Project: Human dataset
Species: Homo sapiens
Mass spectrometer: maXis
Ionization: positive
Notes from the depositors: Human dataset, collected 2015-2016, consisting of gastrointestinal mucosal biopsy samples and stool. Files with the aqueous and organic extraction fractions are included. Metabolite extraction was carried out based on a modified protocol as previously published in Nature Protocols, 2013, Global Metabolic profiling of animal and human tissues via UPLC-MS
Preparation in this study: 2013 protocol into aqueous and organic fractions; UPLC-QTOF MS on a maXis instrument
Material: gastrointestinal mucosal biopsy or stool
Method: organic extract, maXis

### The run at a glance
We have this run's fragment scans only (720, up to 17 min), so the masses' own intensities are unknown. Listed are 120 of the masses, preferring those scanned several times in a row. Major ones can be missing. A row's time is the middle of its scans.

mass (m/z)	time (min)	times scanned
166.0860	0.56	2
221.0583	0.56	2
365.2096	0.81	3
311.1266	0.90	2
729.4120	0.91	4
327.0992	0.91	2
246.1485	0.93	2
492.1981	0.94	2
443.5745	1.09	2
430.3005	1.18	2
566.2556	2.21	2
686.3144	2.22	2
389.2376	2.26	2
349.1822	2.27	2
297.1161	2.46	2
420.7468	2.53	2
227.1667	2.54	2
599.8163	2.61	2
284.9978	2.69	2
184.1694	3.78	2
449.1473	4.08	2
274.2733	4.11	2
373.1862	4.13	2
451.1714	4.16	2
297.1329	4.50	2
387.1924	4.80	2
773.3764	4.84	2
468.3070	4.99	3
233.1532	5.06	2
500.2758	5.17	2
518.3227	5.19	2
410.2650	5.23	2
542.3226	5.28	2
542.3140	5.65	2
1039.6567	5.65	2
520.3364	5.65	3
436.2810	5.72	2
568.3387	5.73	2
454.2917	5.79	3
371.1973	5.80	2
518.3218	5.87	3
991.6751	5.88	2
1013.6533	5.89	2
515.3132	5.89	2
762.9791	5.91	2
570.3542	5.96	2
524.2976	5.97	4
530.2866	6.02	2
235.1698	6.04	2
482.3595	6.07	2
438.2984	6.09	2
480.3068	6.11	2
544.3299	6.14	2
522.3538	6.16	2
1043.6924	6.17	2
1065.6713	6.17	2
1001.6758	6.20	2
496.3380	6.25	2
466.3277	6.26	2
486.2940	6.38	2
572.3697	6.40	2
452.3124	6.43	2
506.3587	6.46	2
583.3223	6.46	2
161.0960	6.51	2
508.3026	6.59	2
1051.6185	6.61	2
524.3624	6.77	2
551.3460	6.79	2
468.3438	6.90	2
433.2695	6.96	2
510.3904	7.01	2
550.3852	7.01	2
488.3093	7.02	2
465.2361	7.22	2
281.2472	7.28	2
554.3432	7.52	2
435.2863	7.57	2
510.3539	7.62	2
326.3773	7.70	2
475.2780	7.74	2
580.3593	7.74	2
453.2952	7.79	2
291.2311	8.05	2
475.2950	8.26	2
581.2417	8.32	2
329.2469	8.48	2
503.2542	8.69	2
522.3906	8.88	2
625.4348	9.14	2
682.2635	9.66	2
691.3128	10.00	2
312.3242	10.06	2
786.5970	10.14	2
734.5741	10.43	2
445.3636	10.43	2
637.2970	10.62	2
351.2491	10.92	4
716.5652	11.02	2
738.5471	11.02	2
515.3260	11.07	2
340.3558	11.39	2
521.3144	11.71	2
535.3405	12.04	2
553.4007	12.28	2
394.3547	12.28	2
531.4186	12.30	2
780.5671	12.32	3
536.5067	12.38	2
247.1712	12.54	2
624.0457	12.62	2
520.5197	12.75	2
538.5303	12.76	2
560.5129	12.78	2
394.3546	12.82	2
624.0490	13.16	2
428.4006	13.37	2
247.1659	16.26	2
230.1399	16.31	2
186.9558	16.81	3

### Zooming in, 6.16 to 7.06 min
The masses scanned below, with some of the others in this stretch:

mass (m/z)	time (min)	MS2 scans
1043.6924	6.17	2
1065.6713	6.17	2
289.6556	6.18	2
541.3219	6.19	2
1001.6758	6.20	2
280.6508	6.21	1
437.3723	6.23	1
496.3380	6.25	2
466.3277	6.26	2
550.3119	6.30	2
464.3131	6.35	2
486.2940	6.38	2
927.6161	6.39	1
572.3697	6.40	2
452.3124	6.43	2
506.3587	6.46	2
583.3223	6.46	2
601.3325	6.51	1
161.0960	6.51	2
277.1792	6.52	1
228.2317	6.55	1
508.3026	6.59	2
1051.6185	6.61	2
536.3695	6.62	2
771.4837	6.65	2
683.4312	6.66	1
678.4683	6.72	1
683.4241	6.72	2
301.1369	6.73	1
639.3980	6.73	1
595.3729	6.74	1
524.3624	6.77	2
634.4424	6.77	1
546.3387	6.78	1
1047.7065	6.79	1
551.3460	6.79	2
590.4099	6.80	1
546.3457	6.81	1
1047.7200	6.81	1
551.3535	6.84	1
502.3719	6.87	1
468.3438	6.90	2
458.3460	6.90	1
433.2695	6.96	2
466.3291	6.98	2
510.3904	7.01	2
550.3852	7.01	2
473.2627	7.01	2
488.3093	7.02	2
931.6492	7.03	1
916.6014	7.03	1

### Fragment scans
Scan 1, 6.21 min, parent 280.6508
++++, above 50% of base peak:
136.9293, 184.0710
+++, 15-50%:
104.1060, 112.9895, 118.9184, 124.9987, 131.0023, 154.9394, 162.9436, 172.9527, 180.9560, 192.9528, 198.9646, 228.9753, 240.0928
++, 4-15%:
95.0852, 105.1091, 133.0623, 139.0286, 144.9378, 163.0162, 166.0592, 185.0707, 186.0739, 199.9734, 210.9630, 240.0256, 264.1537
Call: Reads as inorganic or metal-containing ion. (p = 0.80)

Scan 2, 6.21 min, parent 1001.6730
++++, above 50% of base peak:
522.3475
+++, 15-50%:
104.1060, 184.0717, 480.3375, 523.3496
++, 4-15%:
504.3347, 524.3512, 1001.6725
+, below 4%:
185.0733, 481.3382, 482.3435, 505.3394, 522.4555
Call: Best ion formula, uncertain: C58H94N2NaO10+. This ion alone may not settle the call. Much of the strong signal is not assigned to this ion.

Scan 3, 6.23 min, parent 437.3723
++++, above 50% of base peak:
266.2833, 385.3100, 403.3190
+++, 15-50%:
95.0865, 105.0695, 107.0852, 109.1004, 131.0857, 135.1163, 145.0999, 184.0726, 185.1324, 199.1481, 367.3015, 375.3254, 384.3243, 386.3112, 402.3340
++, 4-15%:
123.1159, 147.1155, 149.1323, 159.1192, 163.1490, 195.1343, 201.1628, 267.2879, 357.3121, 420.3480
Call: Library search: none. Candidate ion formulas, none certain: C26H49N2O3+, score 0.63. The first would be C26H48N2O3 as [M+H]+. Assuming C26H49N2O3+: peaks explained: 420.3480 C26H46NO3+, 384.3243 C26H42NO+, 375.3254 C25H43O2+, 357.3121 C20H41N2O3+, 266.2833 C18H36N+, 201.1628 C15H21+, 199.1481 C15H19+, 185.1324 C14H17+, 163.1490 C12H19+, 149.1323 C11H17+, 135.1163 C10H15+, 131.0857 C10H11+, 123.1159 C9H15+, 109.1004 C8H13+, 107.0852 C8H11+, 105.0695 C8H9+. Neutral losses: NH3 to 420.3480.

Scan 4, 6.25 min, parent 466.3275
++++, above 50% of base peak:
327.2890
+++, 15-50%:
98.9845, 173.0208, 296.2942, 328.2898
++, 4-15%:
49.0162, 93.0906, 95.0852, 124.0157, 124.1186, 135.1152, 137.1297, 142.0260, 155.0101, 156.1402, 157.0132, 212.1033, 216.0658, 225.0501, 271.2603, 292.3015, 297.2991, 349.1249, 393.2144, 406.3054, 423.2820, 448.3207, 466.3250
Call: Likely formula C23H48NO6P ([M+H]+, ion C23H49NO6P+). (p = 0.91).
Annotated peaks:
  466.3250 C23H49NO6P+ (precursor)
  448.3207 C23H47NO5P+ (H2O lost)
  327.2890 C20H39O3+ (C3H10NO3P lost)
  296.2942 C19H38NO+ (C4H11O5P lost)
  292.3015 C20H38N+
  212.1033 C7H19NO4P+
  173.0208 C3H10O6P+
  155.0101 C3H8O5P+
  142.0260 C2H9NO4P+
  124.0157 C2H7NO3P+
  98.9845 H4O4P+
  95.0852 C7H11+

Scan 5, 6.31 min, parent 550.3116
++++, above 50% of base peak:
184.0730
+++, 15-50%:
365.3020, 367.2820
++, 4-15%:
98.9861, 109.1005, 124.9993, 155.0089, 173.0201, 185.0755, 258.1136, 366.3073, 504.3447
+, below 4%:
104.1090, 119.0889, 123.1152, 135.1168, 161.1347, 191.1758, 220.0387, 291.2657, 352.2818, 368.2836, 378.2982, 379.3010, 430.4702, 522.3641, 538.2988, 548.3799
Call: Tentatively the lipid LPS 20:2 (C26H48NO9P, [M+H]+). (p = 0.56).
Annotated peaks:
  367.2820 C22H39O4+ (C4H10NO5P lost)
  258.1136 C15H16NO3+
  184.0730 C5H15NO4P+
  173.0201 C3H10O6P+
  124.9993 C2H6O4P+
  109.1005 C8H13+

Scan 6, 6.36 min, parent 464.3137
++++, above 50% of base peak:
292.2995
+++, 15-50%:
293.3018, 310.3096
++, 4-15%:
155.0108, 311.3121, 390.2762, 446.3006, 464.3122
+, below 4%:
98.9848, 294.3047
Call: LPE O-18:2, C23H46NO6P, [M+H]+ (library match). Belongs to ether lysophosphatidylethanolamine.
Annotated peaks:
  464.3122 C23H47NO6P+ (precursor)
  446.3006 C23H45NO5P+ (H2O lost)
  390.2762 C20H41NO4P+ (C3H6O2 lost)
  310.3096 C20H40NO+ (C3H7O5P lost)
  292.2995 C20H38N+ (C3H9O6P lost)
  155.0108 C3H8O5P+

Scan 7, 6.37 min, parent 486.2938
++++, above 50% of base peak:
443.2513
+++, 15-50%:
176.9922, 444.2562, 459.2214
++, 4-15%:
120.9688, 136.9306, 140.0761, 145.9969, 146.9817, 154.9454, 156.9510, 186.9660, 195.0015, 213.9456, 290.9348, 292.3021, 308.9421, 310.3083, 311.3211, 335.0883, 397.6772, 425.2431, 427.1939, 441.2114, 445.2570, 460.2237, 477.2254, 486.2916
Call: Comes out with scan 6, and the two masses fit one molecule, C23H46NO6P, as [M+H]+ there and [M+Na]+ here. Tentatively the lipid LPE O-18:2 (C23H46NO6P, [M+Na]+). (p = 0.59).
Annotated peaks:
  486.2916 C23H46NNaO6P+ (precursor)
  443.2513 C21H41NaO6P+ (C2H5N lost)
  425.2431 C21H39NaO5P+ (C2H7NO lost)
  176.9922 C3H7NaO5P+
  146.9817 C2H5NaO4P+
  145.9969 C2H6NNaO3P+
  120.9688 C2H2O4P+

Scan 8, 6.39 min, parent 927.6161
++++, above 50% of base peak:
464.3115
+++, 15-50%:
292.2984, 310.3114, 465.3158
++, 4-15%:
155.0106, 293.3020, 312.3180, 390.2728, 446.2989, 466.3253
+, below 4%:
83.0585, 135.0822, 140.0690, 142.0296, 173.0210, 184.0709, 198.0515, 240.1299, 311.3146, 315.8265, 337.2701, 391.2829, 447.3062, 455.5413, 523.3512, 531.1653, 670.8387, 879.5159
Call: Comes out with scan 6, and the two masses fit one molecule, C23H46NO6P, as [M+H]+ there and [2M+H]+ here. So this ion is probably C46H93N2O12P2+.
Annotated peaks:
  464.3115 C23H47NO6P+
  310.3114 C20H40NO+
  292.2984 C20H38N+
  155.0106 C3H8O5P+

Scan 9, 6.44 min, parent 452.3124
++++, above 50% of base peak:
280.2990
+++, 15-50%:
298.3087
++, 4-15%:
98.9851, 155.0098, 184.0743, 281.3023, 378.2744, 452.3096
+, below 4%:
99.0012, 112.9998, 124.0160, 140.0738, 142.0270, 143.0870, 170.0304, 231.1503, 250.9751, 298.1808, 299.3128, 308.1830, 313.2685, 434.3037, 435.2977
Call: Likely the lipid LPE O-17:1 (C22H46NO6P, [M+H]+). (p = 0.87).
Annotated peaks:
  452.3096 C22H47NO6P+ (precursor)
  378.2744 C19H41NO4P+ (C3H6O2 lost)
  298.3087 C19H40NO+ (C3H7O5P lost)
  280.2990 C19H38N+ (C3H9O6P lost)
  184.0743 C5H15NO4P+
  155.0098 C3H8O5P+
  98.9851 H4O4P+

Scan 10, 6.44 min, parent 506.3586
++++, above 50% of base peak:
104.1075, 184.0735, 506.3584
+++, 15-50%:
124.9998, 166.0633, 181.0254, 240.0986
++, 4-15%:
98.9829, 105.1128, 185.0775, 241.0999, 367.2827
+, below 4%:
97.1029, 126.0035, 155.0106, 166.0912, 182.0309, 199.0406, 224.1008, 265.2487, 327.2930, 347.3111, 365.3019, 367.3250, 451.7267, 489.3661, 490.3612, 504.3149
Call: Lipid LPC O-18:2 (C26H52NO6P, [M+H]+); chains and positions are not fixed. (p = 0.92).
Annotated peaks:
  506.3584 C26H53NO6P+ (precursor)
  240.0986 C8H19NO5P+
  184.0735 C5H15NO4P+
  181.0254 C5H10O5P+
  166.0633 C5H13NO3P+
  124.9998 C2H6O4P+
  104.1075 C5H14NO+

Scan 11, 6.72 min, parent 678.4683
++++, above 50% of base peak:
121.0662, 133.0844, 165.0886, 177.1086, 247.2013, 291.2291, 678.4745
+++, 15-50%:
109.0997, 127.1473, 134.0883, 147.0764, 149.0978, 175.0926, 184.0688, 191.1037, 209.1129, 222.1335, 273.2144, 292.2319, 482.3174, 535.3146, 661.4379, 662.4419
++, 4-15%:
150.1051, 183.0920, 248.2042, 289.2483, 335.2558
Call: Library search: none. No formula scored well. By mass alone: 147.0764 C5H11N2O3+, 127.1473 C9H19+.

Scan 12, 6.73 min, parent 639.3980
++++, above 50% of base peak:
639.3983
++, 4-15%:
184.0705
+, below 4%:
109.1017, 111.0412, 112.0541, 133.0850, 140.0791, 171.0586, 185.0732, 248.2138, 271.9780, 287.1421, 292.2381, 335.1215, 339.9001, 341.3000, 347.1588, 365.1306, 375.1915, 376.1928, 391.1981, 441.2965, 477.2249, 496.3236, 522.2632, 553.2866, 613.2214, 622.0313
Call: Best ion formula, uncertain: C30H60N2O10P+. This scan alone may not settle the call.

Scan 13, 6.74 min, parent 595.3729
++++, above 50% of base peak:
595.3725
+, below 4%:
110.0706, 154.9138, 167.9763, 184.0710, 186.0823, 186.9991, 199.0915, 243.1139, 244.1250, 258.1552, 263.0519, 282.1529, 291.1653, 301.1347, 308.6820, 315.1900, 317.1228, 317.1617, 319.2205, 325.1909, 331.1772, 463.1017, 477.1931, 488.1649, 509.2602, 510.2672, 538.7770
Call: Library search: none. No formula scored well. By mass alone: 110.0706 C5H8N3+.

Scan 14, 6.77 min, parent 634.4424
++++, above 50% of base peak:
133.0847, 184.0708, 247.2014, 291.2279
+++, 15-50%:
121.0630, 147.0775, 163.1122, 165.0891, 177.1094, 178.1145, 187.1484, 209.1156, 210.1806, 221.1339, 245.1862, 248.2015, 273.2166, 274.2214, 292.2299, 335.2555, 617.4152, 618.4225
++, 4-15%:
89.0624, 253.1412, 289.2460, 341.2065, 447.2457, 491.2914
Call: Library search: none. No formula scored well. Neutral losses: NH3 to 617.4152. By mass alone: 163.1122 C11H15O+.

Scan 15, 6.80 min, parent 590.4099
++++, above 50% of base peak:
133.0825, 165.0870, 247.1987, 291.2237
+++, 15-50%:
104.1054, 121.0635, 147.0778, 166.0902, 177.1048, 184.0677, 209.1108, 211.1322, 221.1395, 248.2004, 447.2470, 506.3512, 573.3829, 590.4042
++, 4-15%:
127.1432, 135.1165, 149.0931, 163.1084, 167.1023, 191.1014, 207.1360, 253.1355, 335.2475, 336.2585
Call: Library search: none. No formula scored well. Neutral losses: NH3 to 573.3829. By mass alone: 135.1165 C10H15+.

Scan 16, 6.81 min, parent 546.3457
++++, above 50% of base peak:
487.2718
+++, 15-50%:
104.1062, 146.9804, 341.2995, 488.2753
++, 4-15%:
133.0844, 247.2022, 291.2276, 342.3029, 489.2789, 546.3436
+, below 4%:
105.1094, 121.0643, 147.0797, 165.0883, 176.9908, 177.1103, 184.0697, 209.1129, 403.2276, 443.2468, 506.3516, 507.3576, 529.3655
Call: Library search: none. No formula scored well. Neutral losses: C3H9N to 487.2718. By mass alone: 104.1062 C5H14NO+.

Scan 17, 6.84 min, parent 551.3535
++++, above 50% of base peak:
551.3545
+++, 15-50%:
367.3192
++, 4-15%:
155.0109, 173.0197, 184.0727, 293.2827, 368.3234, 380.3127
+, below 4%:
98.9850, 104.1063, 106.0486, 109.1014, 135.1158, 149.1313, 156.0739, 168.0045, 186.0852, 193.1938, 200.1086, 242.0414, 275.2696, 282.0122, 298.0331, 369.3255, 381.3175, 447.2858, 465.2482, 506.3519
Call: Best ion formula, uncertain: C29H52NaO8+. This ion alone may not settle the call. (p = 0.66).
Annotated peaks:
  551.3545 C29H52NaO8+ (precursor)
  109.1014 C8H13+

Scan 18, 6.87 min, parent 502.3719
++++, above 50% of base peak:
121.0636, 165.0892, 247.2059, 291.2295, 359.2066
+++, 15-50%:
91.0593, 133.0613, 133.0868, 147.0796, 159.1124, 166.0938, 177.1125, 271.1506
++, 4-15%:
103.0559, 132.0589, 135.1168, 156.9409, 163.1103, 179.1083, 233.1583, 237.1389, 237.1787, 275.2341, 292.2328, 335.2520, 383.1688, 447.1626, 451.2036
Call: Best ion formula, uncertain: C27H52NO7+. This scan alone may not settle the call.

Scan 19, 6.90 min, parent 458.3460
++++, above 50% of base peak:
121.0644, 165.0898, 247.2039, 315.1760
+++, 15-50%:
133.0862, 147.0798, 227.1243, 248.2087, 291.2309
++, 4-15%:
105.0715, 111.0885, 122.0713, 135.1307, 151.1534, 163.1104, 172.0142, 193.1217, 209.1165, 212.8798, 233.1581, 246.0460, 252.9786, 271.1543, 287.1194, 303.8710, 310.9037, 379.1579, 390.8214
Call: Best ion formula, uncertain: C25H48NO6+.

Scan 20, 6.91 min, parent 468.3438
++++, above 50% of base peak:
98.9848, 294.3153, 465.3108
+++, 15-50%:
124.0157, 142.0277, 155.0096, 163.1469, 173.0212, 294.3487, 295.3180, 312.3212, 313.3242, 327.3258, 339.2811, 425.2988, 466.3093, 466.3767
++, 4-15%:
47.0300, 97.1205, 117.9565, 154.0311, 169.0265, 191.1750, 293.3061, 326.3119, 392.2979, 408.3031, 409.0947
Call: Best ion formula, uncertain: C23H51NO6P+.

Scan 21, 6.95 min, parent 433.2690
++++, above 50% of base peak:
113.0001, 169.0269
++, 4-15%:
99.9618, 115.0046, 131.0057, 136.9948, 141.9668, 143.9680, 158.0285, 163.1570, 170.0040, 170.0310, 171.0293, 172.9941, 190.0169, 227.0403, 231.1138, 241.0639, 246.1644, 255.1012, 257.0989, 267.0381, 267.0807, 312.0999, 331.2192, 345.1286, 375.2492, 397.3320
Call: Best ion formula, uncertain: C22H42O6P+. This scan alone may not settle the call. (p = 0.78).
Annotated peaks:
  231.1138 C11H20O3P+
  169.0269 C4H10O5P+
  113.0001 CH6O4P+
Chance of each structure for C22H41O6P [M+H]+:
  CCCCCCCCC=CCCCCCCCC(=O)OCC1COP(=O)(OC)O1, p=15%
  not listed, p=85%

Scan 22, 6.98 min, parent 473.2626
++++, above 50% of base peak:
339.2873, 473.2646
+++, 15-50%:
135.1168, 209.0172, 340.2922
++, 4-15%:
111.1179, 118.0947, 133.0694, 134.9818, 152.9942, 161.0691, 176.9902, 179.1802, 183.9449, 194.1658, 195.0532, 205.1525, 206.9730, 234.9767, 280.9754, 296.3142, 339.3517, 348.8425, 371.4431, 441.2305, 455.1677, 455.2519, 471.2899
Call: Tentatively CCCCCCCCC=CCCCCCCCC(=O)OCC(O)COP(=O)(O)OC or a related isomer (C22H43O7P, [M+Na]+). (p = 0.50). Likely class: Glycerophospholipids.
Annotated peaks:
  473.2646 C22H43NaO7P+ (precursor)
  455.2519 C22H41NaO6P+ (H2O lost)
  209.0172 C4H11NaO6P+
  179.1802 C13H23+
  135.1168 C10H15+
  134.9818 CH5NaO4P+
Chance of each structure for C22H43O7P [M+Na]+:
  CCCCCCCCC=CCCCCCCCC(=O)OCC(O)COP(=O)(O)OC, p=40%
  (2-methoxy-3-phosphonooxypropyl) (Z)-octadec-9-enoate, CCCCCCCCC=CCCCCCCCC(=O)OCC(COP(=O)(O)O)OC, p=24%
  CCCCCCCCC=CCCCCCCCC(=O)OC(CO)COP(=O)(O)OC, p=7%
  not listed, p=29%

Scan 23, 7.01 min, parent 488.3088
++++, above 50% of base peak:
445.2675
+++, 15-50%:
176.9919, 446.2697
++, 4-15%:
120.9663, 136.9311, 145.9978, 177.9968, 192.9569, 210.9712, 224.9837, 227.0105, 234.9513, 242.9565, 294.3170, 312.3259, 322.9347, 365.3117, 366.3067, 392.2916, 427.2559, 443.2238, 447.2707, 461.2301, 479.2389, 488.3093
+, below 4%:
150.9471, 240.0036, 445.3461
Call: Likely the lipid LPE O-18:1 (C23H48NO6P, [M+Na]+). (p = 0.76).
Annotated peaks:
  488.3093 C23H48NNaO6P+ (precursor)
  445.2675 C21H43NaO6P+ (C2H5N lost)
  427.2559 C21H41NaO5P+ (C2H7NO lost)
  392.2916 C20H43NO4P+ (C3H5NaO2 lost)
  312.3259 C20H42NO+ (C3H6NaO5P lost)
  294.3170 C20H40N+ (C3H8NaO6P lost)
  176.9919 C3H7NaO5P+
  145.9978 C2H6NNaO3P+

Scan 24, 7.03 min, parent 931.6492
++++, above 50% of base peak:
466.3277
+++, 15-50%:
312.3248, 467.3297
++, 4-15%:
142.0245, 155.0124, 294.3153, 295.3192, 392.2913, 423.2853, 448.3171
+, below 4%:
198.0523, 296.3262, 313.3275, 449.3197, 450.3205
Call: Elutes with scan 23, and the two masses fit one molecule, C23H48NO6P, as [M+Na]+ there and [2M+H]+ here. That would make the ion C46H97N2O12P2+.
Annotated peaks:
  466.3277 C23H49NO6P+
  448.3171 C23H47NO5P+
  392.2913 C20H43NO4P+
  312.3248 C20H42NO+
  294.3153 C20H40N+

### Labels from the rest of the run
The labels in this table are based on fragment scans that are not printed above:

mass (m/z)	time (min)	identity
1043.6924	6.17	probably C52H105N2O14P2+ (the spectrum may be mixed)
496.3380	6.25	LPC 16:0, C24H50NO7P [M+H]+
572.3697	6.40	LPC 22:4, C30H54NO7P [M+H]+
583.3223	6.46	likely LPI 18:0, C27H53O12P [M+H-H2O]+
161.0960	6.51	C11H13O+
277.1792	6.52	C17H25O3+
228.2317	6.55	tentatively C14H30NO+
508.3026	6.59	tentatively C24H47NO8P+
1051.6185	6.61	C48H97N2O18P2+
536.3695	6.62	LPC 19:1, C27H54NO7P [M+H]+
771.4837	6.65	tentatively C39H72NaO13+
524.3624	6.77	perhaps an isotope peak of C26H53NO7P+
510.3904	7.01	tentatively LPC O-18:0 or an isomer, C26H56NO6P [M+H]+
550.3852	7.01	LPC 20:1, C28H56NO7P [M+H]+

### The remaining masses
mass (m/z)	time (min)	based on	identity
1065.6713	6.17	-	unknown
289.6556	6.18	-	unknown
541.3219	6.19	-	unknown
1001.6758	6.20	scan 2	tentatively C58H94N2NaO10+ (the spectrum may be mixed)
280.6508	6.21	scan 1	probably an inorganic or metal-containing ion
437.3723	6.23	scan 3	unknown
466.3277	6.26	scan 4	probably C23H48NO6P [M+H]+
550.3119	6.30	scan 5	tentatively LPS 20:2, C26H48NO9P [M+H]+
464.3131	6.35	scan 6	putatively LPE O-18:2, C23H46NO6P [M+H]+
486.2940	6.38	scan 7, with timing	probably [M+Na]+ of the molecule that gives 464.3131 (putatively LPE O-18:2)
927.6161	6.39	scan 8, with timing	probably [2M+H]+ of the molecule that gives 464.3131 (putatively LPE O-18:2)
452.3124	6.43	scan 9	likely LPE O-17:1, C22H46NO6P [M+H]+
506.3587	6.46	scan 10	LPC O-18:2, C26H52NO6P [M+H]+
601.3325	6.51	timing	probably [M+H]+ of the molecule that gives 583.3223 (likely LPI 18:0)
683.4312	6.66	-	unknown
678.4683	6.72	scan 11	unknown
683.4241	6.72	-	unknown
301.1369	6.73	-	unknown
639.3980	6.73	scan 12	tentatively C30H60N2O10P+
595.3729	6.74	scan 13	unknown
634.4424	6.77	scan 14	unknown
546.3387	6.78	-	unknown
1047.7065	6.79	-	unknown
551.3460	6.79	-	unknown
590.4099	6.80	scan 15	unknown
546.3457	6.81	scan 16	unknown
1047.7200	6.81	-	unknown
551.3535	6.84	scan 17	tentatively C29H52NaO8+
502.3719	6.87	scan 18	tentatively C27H52NO7+
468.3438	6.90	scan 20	tentatively C23H51NO6P+
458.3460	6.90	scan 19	tentatively C25H48NO6+
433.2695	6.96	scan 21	tentatively C22H42O6P+
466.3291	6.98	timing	probably [M+H]+ of the molecule that gives 488.3093 (likely LPE O-18:1)
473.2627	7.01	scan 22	tentatively CCCCCCCCC=CCCCCCCCC(=O)OCC(O)COP(=O)(O)OC or an isomer, C22H43O7P [M+Na]+
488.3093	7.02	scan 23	likely LPE O-18:1, C23H48NO6P [M+Na]+
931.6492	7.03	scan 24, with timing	probably [2M+H]+ of the molecule that gives 488.3093 (likely LPE O-18:1)
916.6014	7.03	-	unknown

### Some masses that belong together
- At 6.35 min, 3 masses probably come from one molecule, putatively LPE O-18:2 (C23H46NO6P): 464.3131 [M+H]+, 486.2940 [M+Na]+ and 927.6161 [2M+H]+.
- At 6.46 min, 2 masses probably come from one molecule, likely LPI 18:0 (C27H53O12P): 583.3223 [M+H-H2O]+ and 601.3325 [M+H]+.
- At 7.02 min, 3 masses probably come from one molecule, likely LPE O-18:1 (C23H48NO6P): 488.3093 [M+Na]+, 466.3291 [M+H]+ and 931.6492 [2M+H]+.